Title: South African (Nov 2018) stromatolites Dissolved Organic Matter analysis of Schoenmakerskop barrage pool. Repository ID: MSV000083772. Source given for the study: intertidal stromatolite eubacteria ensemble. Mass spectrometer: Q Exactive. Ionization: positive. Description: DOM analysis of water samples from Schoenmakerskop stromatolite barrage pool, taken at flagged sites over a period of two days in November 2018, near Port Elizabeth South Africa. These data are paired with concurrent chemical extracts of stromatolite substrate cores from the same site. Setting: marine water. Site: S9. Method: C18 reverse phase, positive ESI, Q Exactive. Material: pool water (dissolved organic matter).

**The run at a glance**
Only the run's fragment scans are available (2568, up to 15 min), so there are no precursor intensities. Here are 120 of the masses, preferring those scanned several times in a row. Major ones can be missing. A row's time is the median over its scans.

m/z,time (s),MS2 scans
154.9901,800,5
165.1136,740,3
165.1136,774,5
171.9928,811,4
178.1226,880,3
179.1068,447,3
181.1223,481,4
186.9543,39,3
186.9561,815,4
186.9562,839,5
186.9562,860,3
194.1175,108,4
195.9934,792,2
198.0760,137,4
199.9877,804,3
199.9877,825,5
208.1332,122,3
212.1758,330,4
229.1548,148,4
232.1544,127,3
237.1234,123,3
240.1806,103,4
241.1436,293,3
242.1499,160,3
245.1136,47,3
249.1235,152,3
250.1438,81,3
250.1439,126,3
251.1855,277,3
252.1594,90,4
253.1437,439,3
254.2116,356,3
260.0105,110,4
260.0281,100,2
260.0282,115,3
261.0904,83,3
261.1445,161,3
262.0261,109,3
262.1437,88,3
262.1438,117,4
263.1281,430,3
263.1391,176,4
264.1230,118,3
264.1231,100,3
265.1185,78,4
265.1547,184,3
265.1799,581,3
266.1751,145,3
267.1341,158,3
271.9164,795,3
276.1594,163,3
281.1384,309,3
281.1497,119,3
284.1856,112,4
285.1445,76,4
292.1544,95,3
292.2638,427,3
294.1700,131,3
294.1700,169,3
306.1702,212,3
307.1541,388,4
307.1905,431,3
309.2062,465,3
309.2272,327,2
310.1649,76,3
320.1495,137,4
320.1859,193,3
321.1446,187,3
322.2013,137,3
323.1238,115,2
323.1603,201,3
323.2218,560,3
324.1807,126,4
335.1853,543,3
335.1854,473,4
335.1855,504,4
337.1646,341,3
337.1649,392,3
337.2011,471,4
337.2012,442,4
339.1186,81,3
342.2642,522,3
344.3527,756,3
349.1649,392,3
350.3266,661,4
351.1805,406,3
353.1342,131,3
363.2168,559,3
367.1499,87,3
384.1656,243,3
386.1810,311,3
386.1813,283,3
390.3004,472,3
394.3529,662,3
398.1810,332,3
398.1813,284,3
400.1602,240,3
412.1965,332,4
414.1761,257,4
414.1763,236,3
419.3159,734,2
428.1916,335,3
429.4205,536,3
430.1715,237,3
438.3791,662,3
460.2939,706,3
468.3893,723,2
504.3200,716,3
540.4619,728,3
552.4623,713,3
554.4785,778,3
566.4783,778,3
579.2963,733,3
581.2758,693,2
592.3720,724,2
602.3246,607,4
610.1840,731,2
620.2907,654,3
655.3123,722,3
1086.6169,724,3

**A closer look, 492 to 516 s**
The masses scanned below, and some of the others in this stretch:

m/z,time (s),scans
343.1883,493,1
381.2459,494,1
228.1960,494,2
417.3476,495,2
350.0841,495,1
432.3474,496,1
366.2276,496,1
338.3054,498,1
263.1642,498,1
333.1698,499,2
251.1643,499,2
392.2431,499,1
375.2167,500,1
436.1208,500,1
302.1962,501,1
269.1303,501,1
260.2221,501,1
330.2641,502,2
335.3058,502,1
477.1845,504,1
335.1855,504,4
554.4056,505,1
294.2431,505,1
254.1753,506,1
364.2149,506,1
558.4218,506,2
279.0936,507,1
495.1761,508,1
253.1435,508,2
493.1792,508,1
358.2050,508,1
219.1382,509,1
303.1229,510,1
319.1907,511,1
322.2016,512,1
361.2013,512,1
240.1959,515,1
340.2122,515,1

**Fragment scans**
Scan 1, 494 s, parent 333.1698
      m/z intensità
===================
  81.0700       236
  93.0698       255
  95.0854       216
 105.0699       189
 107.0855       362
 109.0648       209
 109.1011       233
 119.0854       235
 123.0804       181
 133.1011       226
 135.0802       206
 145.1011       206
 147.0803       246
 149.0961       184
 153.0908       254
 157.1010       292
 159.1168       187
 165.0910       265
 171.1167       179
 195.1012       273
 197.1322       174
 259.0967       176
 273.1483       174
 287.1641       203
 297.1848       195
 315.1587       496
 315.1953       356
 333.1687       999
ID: Ion formula C19H25O5+; adduct and structure open. Confidence 0.99.
Peaks:
  m/z 81.0700 C6H9+
  m/z 93.0698 C7H9+
  m/z 95.0854 C7H11+
  m/z 105.0699 C8H9+
  m/z 107.0855 C8H11+
  m/z 109.0648 C7H9O+
  m/z 109.1011 C8H13+
  m/z 119.0854 C9H11+
  m/z 123.0804 C8H11O+
  m/z 133.1011 C10H13+
  m/z 135.0802 C9H11O+
  m/z 145.1011 C11H13+
  m/z 147.0803 C10H11O+
  m/z 149.0961 C10H13O+
  m/z 153.0908 C9H13O2+
  m/z 157.1010 C12H13+
  m/z 159.1168 C12H15+
  m/z 165.0910 C10H13O2+
  m/z 171.1167 C13H15+
  m/z 195.1012 C11H15O3+
  m/z 197.1322 C15H17+
  m/z 259.0967 C15H15O4+ (loss of C4H10O)
  m/z 273.1483 C17H21O3+ (loss of C2H4O2)
  m/z 287.1641 C18H23O3+ (loss of CH2O2)
  m/z 315.1587 C19H23O4+ (loss of H2O)
  m/z 333.1687 C19H25O5+ precursor

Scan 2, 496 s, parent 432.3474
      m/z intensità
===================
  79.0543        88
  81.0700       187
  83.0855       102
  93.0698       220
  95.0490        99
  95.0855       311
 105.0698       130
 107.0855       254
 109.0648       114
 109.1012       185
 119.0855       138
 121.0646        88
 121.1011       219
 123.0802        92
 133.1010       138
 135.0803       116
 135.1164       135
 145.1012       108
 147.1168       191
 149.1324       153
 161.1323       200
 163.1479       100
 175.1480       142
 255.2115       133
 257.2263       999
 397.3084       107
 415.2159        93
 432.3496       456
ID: Ion formula C27H46NO3+; adduct and structure open. Confidence 0.99.
Peaks:
  m/z 79.0543 C6H7+
  m/z 81.0700 C6H9+
  m/z 83.0855 C6H11+
  m/z 93.0698 C7H9+
  m/z 95.0490 C6H7O+
  m/z 95.0855 C7H11+
  m/z 105.0698 C8H9+
  m/z 107.0855 C8H11+
  m/z 109.0648 C7H9O+
  m/z 109.1012 C8H13+
  m/z 119.0855 C9H11+
  m/z 121.0646 C8H9O+
  m/z 121.1011 C9H13+
  m/z 123.0802 C8H11O+
  m/z 133.1010 C10H13+
  m/z 135.0803 C9H11O+
  m/z 135.1164 C10H15+
  m/z 145.1012 C11H13+
  m/z 147.1168 C11H15+
  m/z 149.1324 C11H17+
  m/z 161.1323 C12H17+
  m/z 163.1479 C12H19+
  m/z 175.1480 C13H19+
  m/z 255.2115 C19H27+
  m/z 257.2263 C19H29+
  m/z 432.3496 C27H46NO3+ precursor

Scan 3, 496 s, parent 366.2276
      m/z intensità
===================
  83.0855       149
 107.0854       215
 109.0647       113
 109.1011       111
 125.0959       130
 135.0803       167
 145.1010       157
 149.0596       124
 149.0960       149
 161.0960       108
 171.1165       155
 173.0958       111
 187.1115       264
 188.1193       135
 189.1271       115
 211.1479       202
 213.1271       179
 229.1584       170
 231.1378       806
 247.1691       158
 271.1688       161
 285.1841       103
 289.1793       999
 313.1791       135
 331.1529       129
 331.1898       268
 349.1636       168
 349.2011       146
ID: Ion C20H32NO5+, likely [M+NH4]+ of C20H28O5; structure open. Confidence 0.98.
Peaks:
  m/z 83.0855 C6H11+
  m/z 107.0854 C8H11+
  m/z 109.0647 C7H9O+
  m/z 109.1011 C8H13+
  m/z 125.0959 C8H13O+
  m/z 135.0803 C9H11O+
  m/z 145.1010 C11H13+
  m/z 149.0596 C9H9O2+
  m/z 149.0960 C10H13O+
  m/z 161.0960 C11H13O+
  m/z 171.1165 C13H15+
  m/z 173.0958 C12H13O+
  m/z 187.1115 C13H15O+
  m/z 188.1193 C13H16O+•
  m/z 189.1271 C13H17O+
  m/z 229.1584 C16H21O+
  m/z 231.1378 C15H19O2+
  m/z 247.1691 C16H23O2+
  m/z 271.1688 C18H23O2+
  m/z 285.1841 C19H25O2+
  m/z 289.1793 C18H25O3+ (loss of C2H7NO2)
  m/z 313.1791 C20H25O3+ (loss of 2 H2O + NH3)
  m/z 331.1898 C20H27O4+ (loss of H2O + NH3)
  m/z 349.2011 C20H29O5+ (loss of NH3)

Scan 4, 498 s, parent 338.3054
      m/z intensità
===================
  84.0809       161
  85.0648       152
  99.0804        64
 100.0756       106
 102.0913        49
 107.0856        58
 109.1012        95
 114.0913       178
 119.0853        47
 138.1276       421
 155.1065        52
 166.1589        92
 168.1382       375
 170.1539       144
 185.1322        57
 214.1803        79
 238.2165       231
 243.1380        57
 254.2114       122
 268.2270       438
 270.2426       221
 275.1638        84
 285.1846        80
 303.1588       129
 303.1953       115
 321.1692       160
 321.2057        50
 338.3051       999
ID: Ion formula C21H40NO2+; adduct and structure open. Confidence 0.98.
Peaks:
  m/z 84.0809 C5H10N+
  m/z 85.0648 C5H9O+
  m/z 99.0804 C6H11O+
  m/z 100.0756 C5H10NO+
  m/z 102.0913 C5H12NO+
  m/z 107.0856 C8H11+
  m/z 109.1012 C8H13+
  m/z 114.0913 C6H12NO+
  m/z 119.0853 C9H11+
  m/z 138.1276 C9H16N+
  m/z 155.1065 C9H15O2+
  m/z 166.1589 C11H20N+
  m/z 168.1382 C10H18NO+
  m/z 170.1539 C10H20NO+
  m/z 185.1322 C14H17+
  m/z 214.1803 C12H24NO2+
  m/z 238.2165 C15H28NO+
  m/z 254.2114 C15H28NO2+ (loss of C6H12)
  m/z 268.2270 C16H30NO2+ (loss of C5H10)
  m/z 270.2426 C16H32NO2+ (loss of C5H8)
  m/z 338.3051 C21H40NO2+ precursor

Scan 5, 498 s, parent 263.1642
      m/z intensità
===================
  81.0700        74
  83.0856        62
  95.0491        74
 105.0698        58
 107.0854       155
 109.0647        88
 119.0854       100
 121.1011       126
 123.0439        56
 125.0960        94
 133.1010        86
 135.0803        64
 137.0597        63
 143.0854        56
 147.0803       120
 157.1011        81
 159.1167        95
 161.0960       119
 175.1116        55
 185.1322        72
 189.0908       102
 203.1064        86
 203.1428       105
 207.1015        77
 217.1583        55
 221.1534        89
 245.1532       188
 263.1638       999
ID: Ion formula C16H23O3+; adduct and structure open. Confidence 1.00.
Peaks:
  m/z 81.0700 C6H9+
  m/z 83.0856 C6H11+
  m/z 95.0491 C6H7O+
  m/z 105.0698 C8H9+
  m/z 107.0854 C8H11+
  m/z 109.0647 C7H9O+
  m/z 119.0854 C9H11+
  m/z 121.1011 C9H13+
  m/z 123.0439 C7H7O2+
  m/z 125.0960 C8H13O+
  m/z 133.1010 C10H13+
  m/z 135.0803 C9H11O+
  m/z 137.0597 C8H9O2+
  m/z 143.0854 C11H11+
  m/z 147.0803 C10H11O+
  m/z 157.1011 C12H13+
  m/z 159.1167 C12H15+
  m/z 161.0960 C11H13O+
  m/z 175.1116 C12H15O+ (loss of C4H8O2)
  m/z 185.1322 C14H17+ (loss of C2H6O3)
  m/z 189.0908 C12H13O2+ (loss of C4H10O)
  m/z 203.1064 C13H15O2+ (loss of C3H8O)
  m/z 203.1428 C14H19O+ (loss of C2H4O2)
  m/z 207.1015 C12H15O3+ (loss of C4H8)
  m/z 217.1583 C15H21O+ (loss of CH2O2)
  m/z 221.1534 C14H21O2+ (loss of C2H2O)
  m/z 245.1532 C16H21O2+ (loss of H2O)
  m/z 263.1638 C16H23O3+ precursor

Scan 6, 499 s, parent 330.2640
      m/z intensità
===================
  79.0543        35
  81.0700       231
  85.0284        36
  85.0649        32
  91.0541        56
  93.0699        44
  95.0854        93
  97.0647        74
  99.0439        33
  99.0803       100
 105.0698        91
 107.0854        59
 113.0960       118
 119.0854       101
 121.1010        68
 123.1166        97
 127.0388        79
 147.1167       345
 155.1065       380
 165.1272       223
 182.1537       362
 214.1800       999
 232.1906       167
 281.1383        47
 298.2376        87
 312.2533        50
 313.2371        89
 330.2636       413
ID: Ion C18H36NO4+, likely [M+H]+ of C18H35NO4; structure open. Confidence 0.94. Likely class: Fatty Acyls.
Peaks:
  m/z 81.0700 C6H9+
  m/z 91.0541 C7H7+
  m/z 93.0699 C7H9+
  m/z 95.0854 C7H11+
  m/z 97.0647 C6H9O+
  m/z 99.0803 C6H11O+
  m/z 105.0698 C8H9+
  m/z 107.0854 C8H11+
  m/z 113.0960 C7H13O+
  m/z 119.0854 C9H11+
  m/z 121.1010 C9H13+
  m/z 123.1166 C9H15+
  m/z 127.0388 C6H7O3+
  m/z 147.1167 C11H15+
  m/z 155.1065 C9H15O2+
  m/z 165.1272 C11H17O+
  m/z 182.1537 C11H20NO+
  m/z 214.1800 C12H24NO2+
  m/z 232.1906 C12H26NO3+ (loss of C6H10O)
  m/z 298.2376 C17H32NO3+ (loss of CH4O)
  m/z 312.2533 C18H34NO3+ (loss of H2O)
  m/z 313.2371 C18H33O4+ (loss of NH3)
  m/z 330.2636 C18H36NO4+ precursor

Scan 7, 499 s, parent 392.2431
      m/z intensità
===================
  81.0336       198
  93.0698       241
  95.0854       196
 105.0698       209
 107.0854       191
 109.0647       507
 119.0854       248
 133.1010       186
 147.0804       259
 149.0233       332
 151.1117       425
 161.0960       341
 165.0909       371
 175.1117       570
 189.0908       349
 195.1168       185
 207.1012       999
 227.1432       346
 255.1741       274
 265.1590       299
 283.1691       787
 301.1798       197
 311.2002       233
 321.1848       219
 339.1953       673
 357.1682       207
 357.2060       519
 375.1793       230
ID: Ion C22H34NO5+, likely [M+NH4]+ of C22H30O5; structure open. Confidence 1.00.
Peaks:
  m/z 81.0336 C5H5O+
  m/z 93.0698 C7H9+
  m/z 95.0854 C7H11+
  m/z 105.0698 C8H9+
  m/z 107.0854 C8H11+
  m/z 109.0647 C7H9O+
  m/z 119.0854 C9H11+
  m/z 133.1010 C10H13+
  m/z 147.0804 C10H11O+
  m/z 149.0233 C8H5O3+
  m/z 151.1117 C10H15O+
  m/z 161.0960 C11H13O+
  m/z 165.0909 C10H13O2+
  m/z 175.1117 C12H15O+
  m/z 189.0908 C12H13O2+
  m/z 195.1168 C15H15+
  m/z 207.1012 C12H15O3+
  m/z 227.1432 C16H19O+
  m/z 255.1741 C18H23O+
  m/z 265.1590 C19H21O+
  m/z 283.1691 C19H23O2+
  m/z 301.1798 C19H25O3+ (loss of C3H9NO2)
  m/z 311.2002 C21H27O2+
  m/z 321.1848 C22H25O2+
  m/z 339.1953 C22H27O3+ (loss of 2 H2O + NH3)
  m/z 357.2060 C22H29O4+ (loss of H2O + NH3)

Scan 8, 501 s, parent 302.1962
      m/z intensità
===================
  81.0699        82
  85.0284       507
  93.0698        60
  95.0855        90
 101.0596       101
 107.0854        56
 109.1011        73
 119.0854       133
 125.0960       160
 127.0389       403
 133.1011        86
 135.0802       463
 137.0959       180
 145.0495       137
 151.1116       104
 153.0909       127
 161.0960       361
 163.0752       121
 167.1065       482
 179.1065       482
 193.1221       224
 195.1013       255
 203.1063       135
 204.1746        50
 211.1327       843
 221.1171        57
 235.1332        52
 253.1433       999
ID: Ion C15H28NO5+, likely [M+NH4]+ of C15H24O5; structure open. Confidence 0.98.
Peaks:
  m/z 81.0699 C6H9+
  m/z 85.0284 C4H5O2+
  m/z 93.0698 C7H9+
  m/z 95.0855 C7H11+
  m/z 101.0596 C5H9O2+
  m/z 107.0854 C8H11+
  m/z 109.1011 C8H13+
  m/z 119.0854 C9H11+
  m/z 125.0960 C8H13O+
  m/z 127.0389 C6H7O3+
  m/z 133.1011 C10H13+
  m/z 135.0802 C9H11O+
  m/z 137.0959 C9H13O+
  m/z 145.0495 C6H9O4+
  m/z 151.1116 C10H15O+
  m/z 153.0909 C9H13O2+
  m/z 161.0960 C11H13O+
  m/z 163.0752 C10H11O2+
  m/z 167.1065 C10H15O2+
  m/z 193.1221 C12H17O2+
  m/z 203.1063 C13H15O2+
  m/z 204.1746 C14H22N+
  m/z 211.1327 C12H19O3+ (loss of C3H9NO2)
  m/z 221.1171 C13H17O3+
  m/z 235.1332 C14H19O3+
  m/z 253.1433 C14H21O4+

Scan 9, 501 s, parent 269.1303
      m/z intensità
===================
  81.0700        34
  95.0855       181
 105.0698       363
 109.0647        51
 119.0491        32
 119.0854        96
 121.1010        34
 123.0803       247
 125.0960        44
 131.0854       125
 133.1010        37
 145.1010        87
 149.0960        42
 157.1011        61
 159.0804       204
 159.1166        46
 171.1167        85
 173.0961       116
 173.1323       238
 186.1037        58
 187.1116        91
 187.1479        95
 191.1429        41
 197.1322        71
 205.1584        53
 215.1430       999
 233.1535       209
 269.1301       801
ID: Ion C15H22ClO2+, likely [M+H]+ of C15H21ClO2; structure open. Confidence 0.95.
Peaks:
  m/z 95.0855 C7H11+
  m/z 105.0698 C8H9+
  m/z 109.0647 C7H9O+
  m/z 119.0854 C9H11+
  m/z 123.0803 C8H11O+
  m/z 125.0960 C8H13O+
  m/z 131.0854 C10H11+
  m/z 145.1010 C11H13+
  m/z 149.0960 C10H13O+
  m/z 157.1011 C12H13+
  m/z 159.1166 C12H15+
  m/z 171.1167 C13H15+
  m/z 173.0961 C12H13O+
  m/z 173.1323 C13H17+ (loss of C2H5ClO2)
  m/z 187.1116 C13H15O+
  m/z 187.1479 C14H19+ (loss of CH3ClO2)
  m/z 191.1429 C13H19O+ (loss of C2H3ClO)
  m/z 197.1322 C15H17+
  m/z 205.1584 C14H21O+ (loss of CHClO)
  m/z 215.1430 C15H19O+
  m/z 233.1535 C15H21O2+ (loss of HCl)
  m/z 269.1301 C15H22ClO2+ precursor

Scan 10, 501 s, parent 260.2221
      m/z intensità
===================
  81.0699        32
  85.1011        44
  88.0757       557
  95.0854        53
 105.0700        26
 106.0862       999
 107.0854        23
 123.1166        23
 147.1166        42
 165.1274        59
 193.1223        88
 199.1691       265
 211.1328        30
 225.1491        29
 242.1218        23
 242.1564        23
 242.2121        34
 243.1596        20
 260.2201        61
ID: [M+H]+ of C14H29NO3, probably N,N-bis(2-hydroxyethyl)decanamide, CCCCCCCCCC(=O)N(CCO)CCO. Confidence 0.75.
Structure candidates for C14H29NO3 [M+H]+, most likely first:
  N,N-bis(2-hydroxyethyl)decanamide, CCCCCCCCCC(=O)N(CCO)CCO 0.75
  not listed 0.25
Peaks:
  m/z 85.1011 C6H13+ (*CCCCCC)
  m/z 88.0757 C4H10NO+
  m/z 95.0854 C7H11+
  m/z 106.0862 C4H12NO2+ (*N(CCO)CCO)
  m/z 147.1166 C11H15+
  m/z 165.1274 C11H17O+
  m/z 199.1691 C12H23O2+ (loss of C2H7NO)
  m/z 260.2201 C14H30NO3+ precursor

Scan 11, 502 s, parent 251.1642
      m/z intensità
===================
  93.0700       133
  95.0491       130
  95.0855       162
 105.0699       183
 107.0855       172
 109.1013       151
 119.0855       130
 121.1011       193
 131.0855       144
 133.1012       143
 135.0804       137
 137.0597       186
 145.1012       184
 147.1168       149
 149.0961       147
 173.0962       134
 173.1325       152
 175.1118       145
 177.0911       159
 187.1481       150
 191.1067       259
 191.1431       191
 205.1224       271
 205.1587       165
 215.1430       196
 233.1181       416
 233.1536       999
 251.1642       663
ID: Ion C15H23O3+, likely [M+H]+ of C15H22O3; structure open. Confidence 0.89.
Peaks:
  m/z 93.0700 C7H9+
  m/z 95.0491 C6H7O+
  m/z 95.0855 C7H11+
  m/z 105.0699 C8H9+
  m/z 107.0855 C8H11+
  m/z 109.1013 C8H13+
  m/z 119.0855 C9H11+
  m/z 121.1011 C9H13+
  m/z 131.0855 C10H11+
  m/z 133.1012 C10H13+
  m/z 135.0804 C9H11O+
  m/z 137.0597 C8H9O2+
  m/z 145.1012 C11H13+
  m/z 147.1168 C11H15+
  m/z 149.0961 C10H13O+
  m/z 173.0962 C12H13O+
  m/z 173.1325 C13H17+ (loss of C2H6O3)
  m/z 175.1118 C12H15O+ (loss of C3H8O2)
  m/z 177.0911 C11H13O2+ (loss of C4H10O)
  m/z 187.1481 C14H19+ (loss of CH2O2 + H2O)
  m/z 191.1067 C12H15O2+ (loss of C3H8O)
  m/z 191.1431 C13H19O+ (loss of C2H4O2)
  m/z 205.1224 C13H17O2+ (loss of C2H6O)
  m/z 205.1587 C14H21O+ (loss of CH2O2)
  m/z 215.1430 C15H19O+ (loss of 2 H2O)
  m/z 233.1536 C15H21O2+ (loss of H2O)
  m/z 251.1642 C15H23O3+ precursor

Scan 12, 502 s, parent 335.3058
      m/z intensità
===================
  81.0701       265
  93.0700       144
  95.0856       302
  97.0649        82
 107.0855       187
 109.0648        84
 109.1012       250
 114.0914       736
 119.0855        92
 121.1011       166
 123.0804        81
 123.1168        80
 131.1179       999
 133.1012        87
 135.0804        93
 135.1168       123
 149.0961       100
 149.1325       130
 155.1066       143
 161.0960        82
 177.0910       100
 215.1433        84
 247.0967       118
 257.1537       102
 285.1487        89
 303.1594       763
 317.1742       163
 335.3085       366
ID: Ion C21H39N2O+, likely [M+H]+ of C21H38N2O; structure open. Confidence 0.92. Likely class: Prenol lipids. A better scan would help confirm this.
Peaks:
  m/z 81.0701 C6H9+
  m/z 93.0700 C7H9+
  m/z 95.0856 C7H11+
  m/z 97.0649 C6H9O+
  m/z 107.0855 C8H11+
  m/z 109.0648 C7H9O+
  m/z 109.1012 C8H13+
  m/z 114.0914 C6H12NO+
  m/z 119.0855 C9H11+
  m/z 121.1011 C9H13+
  m/z 123.0804 C8H11O+
  m/z 123.1168 C9H15+
  m/z 131.1179 C6H15N2O+
  m/z 133.1012 C10H13+
  m/z 135.0804 C9H11O+
  m/z 135.1168 C10H15+
  m/z 149.0961 C10H13O+
  m/z 149.1325 C11H17+
  m/z 161.0960 C11H13O+
  m/z 335.3085 C21H39N2O+ precursor

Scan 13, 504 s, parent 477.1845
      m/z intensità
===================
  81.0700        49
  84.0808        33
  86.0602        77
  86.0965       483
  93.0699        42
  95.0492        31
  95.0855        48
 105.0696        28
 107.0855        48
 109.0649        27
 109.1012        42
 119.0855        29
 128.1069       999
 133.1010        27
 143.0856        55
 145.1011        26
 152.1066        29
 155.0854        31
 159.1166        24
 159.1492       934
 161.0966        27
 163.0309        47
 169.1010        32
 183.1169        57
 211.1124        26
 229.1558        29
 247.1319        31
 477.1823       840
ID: Small ions: 159.1492 C8H19N2O+, 143.0856 C11H11+, 128.1069 C7H14NO+, 86.0965 C5H12N+, 86.0602 C4H8NO+. Possible markers: 86.0965 (leucine or isoleucine immonium). Formula candidates: C27H29N2O4S+ 0.45.

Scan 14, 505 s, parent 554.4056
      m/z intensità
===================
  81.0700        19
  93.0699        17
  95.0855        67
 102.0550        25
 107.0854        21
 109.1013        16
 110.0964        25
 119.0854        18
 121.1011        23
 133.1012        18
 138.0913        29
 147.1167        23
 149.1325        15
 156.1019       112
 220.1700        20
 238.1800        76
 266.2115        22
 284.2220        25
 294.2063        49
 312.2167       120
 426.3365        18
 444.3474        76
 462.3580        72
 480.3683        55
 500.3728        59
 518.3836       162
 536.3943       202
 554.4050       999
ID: Ion C31H56NO7+, likely [M+H]+ of C31H55NO7; structure open. Confidence 0.89.
Peaks:
  m/z 81.0700 C6H9+
  m/z 93.0699 C7H9+
  m/z 95.0855 C7H11+
  m/z 102.0550 C4H8NO2+
  m/z 107.0854 C8H11+
  m/z 109.1013 C8H13+
  m/z 110.0964 C7H12N+
  m/z 119.0854 C9H11+
  m/z 121.1011 C9H13+
  m/z 133.1012 C10H13+
  m/z 138.0913 C8H12NO+
  m/z 147.1167 C11H15+
  m/z 149.1325 C11H17+
  m/z 156.1019 C8H14NO2+
  m/z 220.1700 C14H22NO+
  m/z 238.1800 C14H24NO2+
  m/z 266.2115 C16H28NO2+
  m/z 284.2220 C16H30NO3+
  m/z 294.2063 C17H28NO3+
  m/z 312.2167 C17H30NO4+
  m/z 426.3365 C28H44NO2+
  m/z 444.3474 C28H46NO3+
  m/z 462.3580 C28H48NO4+ (loss of C3H8O3)
  m/z 480.3683 C28H50NO5+ (loss of C3H6O2)
  m/z 500.3728 C31H50NO4+ (loss of 3 H2O)
  m/z 518.3836 C31H52NO5+ (loss of 2 H2O)
  m/z 536.3943 C31H54NO6+ (loss of H2O)
  m/z 554.4050 C31H56NO7+ precursor

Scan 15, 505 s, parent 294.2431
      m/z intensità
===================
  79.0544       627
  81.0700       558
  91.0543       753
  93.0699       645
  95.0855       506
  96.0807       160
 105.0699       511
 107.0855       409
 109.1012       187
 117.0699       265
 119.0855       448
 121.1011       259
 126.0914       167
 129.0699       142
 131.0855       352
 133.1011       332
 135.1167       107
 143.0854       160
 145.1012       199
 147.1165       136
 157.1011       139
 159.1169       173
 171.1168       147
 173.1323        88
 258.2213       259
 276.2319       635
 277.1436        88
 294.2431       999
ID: Ion formula C18H32NO2+; adduct and structure open. Confidence 1.00.
Peaks:
  m/z 79.0544 C6H7+
  m/z 81.0700 C6H9+
  m/z 91.0543 C7H7+
  m/z 93.0699 C7H9+
  m/z 95.0855 C7H11+
  m/z 96.0807 C6H10N+
  m/z 105.0699 C8H9+
  m/z 107.0855 C8H11+
  m/z 109.1012 C8H13+
  m/z 117.0699 C9H9+
  m/z 119.0855 C9H11+
  m/z 121.1011 C9H13+
  m/z 126.0914 C7H12NO+
  m/z 129.0699 C10H9+
  m/z 131.0855 C10H11+
  m/z 133.1011 C10H13+
  m/z 135.1167 C10H15+
  m/z 143.0854 C11H11+
  m/z 145.1012 C11H13+
  m/z 147.1165 C11H15+
  m/z 157.1011 C12H13+
  m/z 159.1169 C12H15+
  m/z 258.2213 C18H28N+ (loss of 2 H2O)
  m/z 276.2319 C18H30NO+ (loss of H2O)
  m/z 294.2431 C18H32NO2+ precursor

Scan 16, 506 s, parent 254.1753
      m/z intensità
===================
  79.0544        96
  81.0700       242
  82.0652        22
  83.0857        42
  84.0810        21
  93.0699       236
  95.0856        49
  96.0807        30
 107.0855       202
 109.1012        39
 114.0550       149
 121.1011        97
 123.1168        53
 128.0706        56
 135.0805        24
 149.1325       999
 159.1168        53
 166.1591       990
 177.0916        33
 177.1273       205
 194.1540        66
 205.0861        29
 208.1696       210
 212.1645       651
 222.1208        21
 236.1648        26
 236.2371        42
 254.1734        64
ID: Ion formula C14H24NO3+; adduct and structure open. Confidence 1.00. Likely class: Carboxylic acids and derivatives.
Peaks:
  m/z 79.0544 C6H7+
  m/z 81.0700 C6H9+
  m/z 83.0857 C6H11+
  m/z 93.0699 C7H9+
  m/z 95.0856 C7H11+
  m/z 107.0855 C8H11+
  m/z 114.0550 C5H8NO2+
  m/z 121.1011 C9H13+
  m/z 123.1168 C9H15+
  m/z 128.0706 C6H10NO2+
  m/z 149.1325 C11H17+
  m/z 159.1168 C12H15+
  m/z 166.1591 C11H20N+ (loss of C3H4O3)
  m/z 177.1273 C12H17O+ (loss of C2H7NO2)
  m/z 194.1540 C12H20NO+ (loss of C2H4O2)
  m/z 208.1696 C13H22NO+ (loss of CH2O2)
  m/z 212.1645 C12H22NO2+ (loss of C2H2O)
  m/z 254.1734 C14H24NO3+ precursor

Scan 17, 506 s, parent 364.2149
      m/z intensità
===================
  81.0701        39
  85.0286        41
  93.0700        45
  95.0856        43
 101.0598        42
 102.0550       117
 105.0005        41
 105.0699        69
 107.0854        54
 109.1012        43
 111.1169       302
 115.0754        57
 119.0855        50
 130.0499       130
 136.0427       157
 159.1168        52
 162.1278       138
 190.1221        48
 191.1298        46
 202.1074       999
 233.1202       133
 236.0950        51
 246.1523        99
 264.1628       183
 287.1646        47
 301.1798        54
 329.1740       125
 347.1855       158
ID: Formula candidates: C17H34NO5S+ 0.89. If C17H34NO5S+: fragments: 264.1628 C12H26NO3S+, 246.1523 C12H24NO2S+, 236.0950 C9H18NO4S+, 233.1202 C11H21O3S+, 202.1074 C9H16NO4+, 190.1221 C12H16NO+, 162.1278 C11H16N+, 159.1168 C12H15+, 136.0427 C4H10NO2S+, 130.0499 C5H8NO3+, 119.0855 C9H11+, 115.0754 C6H11O2+, 111.1169 C8H15+, 109.1012 C8H13+, 107.0854 C8H11+, 105.0699 C8H9+, 105.0005 C3H5O2S+, 102.0550 C4H8NO2+, 101.0598 C5H9O2+, 95.0856 C7H11+, 93.0700 C7H9+, 85.0286 C4H5O2+.

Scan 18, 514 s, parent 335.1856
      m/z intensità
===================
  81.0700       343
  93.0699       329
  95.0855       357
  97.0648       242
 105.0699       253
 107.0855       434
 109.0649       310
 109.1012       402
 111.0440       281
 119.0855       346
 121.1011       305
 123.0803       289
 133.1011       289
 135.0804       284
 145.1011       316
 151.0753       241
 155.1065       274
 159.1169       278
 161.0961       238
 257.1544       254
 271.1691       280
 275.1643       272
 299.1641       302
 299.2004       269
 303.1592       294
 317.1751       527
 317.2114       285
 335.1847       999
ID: Ion formula C19H27O5+; adduct and structure open. Confidence 1.00.
Peaks:
  m/z 81.0700 C6H9+
  m/z 93.0699 C7H9+
  m/z 95.0855 C7H11+
  m/z 97.0648 C6H9O+
  m/z 105.0699 C8H9+
  m/z 107.0855 C8H11+
  m/z 109.0649 C7H9O+
  m/z 109.1012 C8H13+
  m/z 111.0440 C6H7O2+
  m/z 119.0855 C9H11+
  m/z 121.1011 C9H13+
  m/z 123.0803 C8H11O+
  m/z 133.1011 C10H13+
  m/z 135.0804 C9H11O+
  m/z 145.1011 C11H13+
  m/z 151.0753 C9H11O2+
  m/z 155.1065 C9H15O2+
  m/z 159.1169 C12H15+
  m/z 161.0961 C11H13O+
  m/z 257.1544 C17H21O2+ (loss of C2H6O3)
  m/z 271.1691 C18H23O2+ (loss of CH2O2 + H2O)
  m/z 275.1643 C17H23O3+ (loss of C2H4O2)
  m/z 299.1641 C19H23O3+ (loss of 2 H2O)
  m/z 303.1592 C18H23O4+ (loss of CH4O)
  m/z 317.1751 C19H25O4+ (loss of H2O)
  m/z 335.1847 C19H27O5+ precursor

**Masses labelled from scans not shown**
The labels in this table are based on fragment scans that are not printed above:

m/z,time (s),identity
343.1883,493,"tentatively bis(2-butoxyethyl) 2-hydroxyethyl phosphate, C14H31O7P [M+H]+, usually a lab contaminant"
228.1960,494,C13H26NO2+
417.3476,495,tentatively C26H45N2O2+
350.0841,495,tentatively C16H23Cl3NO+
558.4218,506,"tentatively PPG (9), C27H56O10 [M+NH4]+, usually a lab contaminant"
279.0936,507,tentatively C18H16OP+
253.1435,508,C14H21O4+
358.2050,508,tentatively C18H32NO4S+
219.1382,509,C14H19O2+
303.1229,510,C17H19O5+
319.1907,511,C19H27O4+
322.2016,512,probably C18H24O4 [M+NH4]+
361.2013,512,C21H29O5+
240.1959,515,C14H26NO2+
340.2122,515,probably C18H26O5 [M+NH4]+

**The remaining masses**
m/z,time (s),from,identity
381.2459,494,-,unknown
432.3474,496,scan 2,C27H46NO3+
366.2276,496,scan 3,probably C20H28O5 [M+NH4]+
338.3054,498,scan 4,C21H40NO2+
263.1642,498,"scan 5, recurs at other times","C16H23O3+ (perhaps background, or a peak's tail)"
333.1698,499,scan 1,C19H25O5+
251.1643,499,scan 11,probably C15H22O3 [M+H]+
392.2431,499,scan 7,probably C22H30O5 [M+NH4]+
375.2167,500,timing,probably [M+H]+ of the molecule that gives 392.2431 (C22H30O5)
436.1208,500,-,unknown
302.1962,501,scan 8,probably C15H24O5 [M+NH4]+
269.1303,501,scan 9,probably C15H21ClO2 [M+H]+
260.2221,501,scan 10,"likely N,N-bis(2-hydroxyethyl)decanamide, C14H29NO3 [M+H]+, usually a lab contaminant"
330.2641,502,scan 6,probably C18H35NO4 [M+H]+
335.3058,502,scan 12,probably C21H38N2O [M+H]+
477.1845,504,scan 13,unknown
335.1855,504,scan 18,C19H27O5+
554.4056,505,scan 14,probably C31H55NO7 [M+H]+
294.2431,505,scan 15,C18H32NO2+
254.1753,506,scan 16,C14H24NO3+
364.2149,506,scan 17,unknown
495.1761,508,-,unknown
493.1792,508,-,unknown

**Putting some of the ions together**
- At 499 s, 2 masses probably come from one molecule, C22H30O5: 392.2431 [M+NH4]+ and 375.2167 [M+H]+.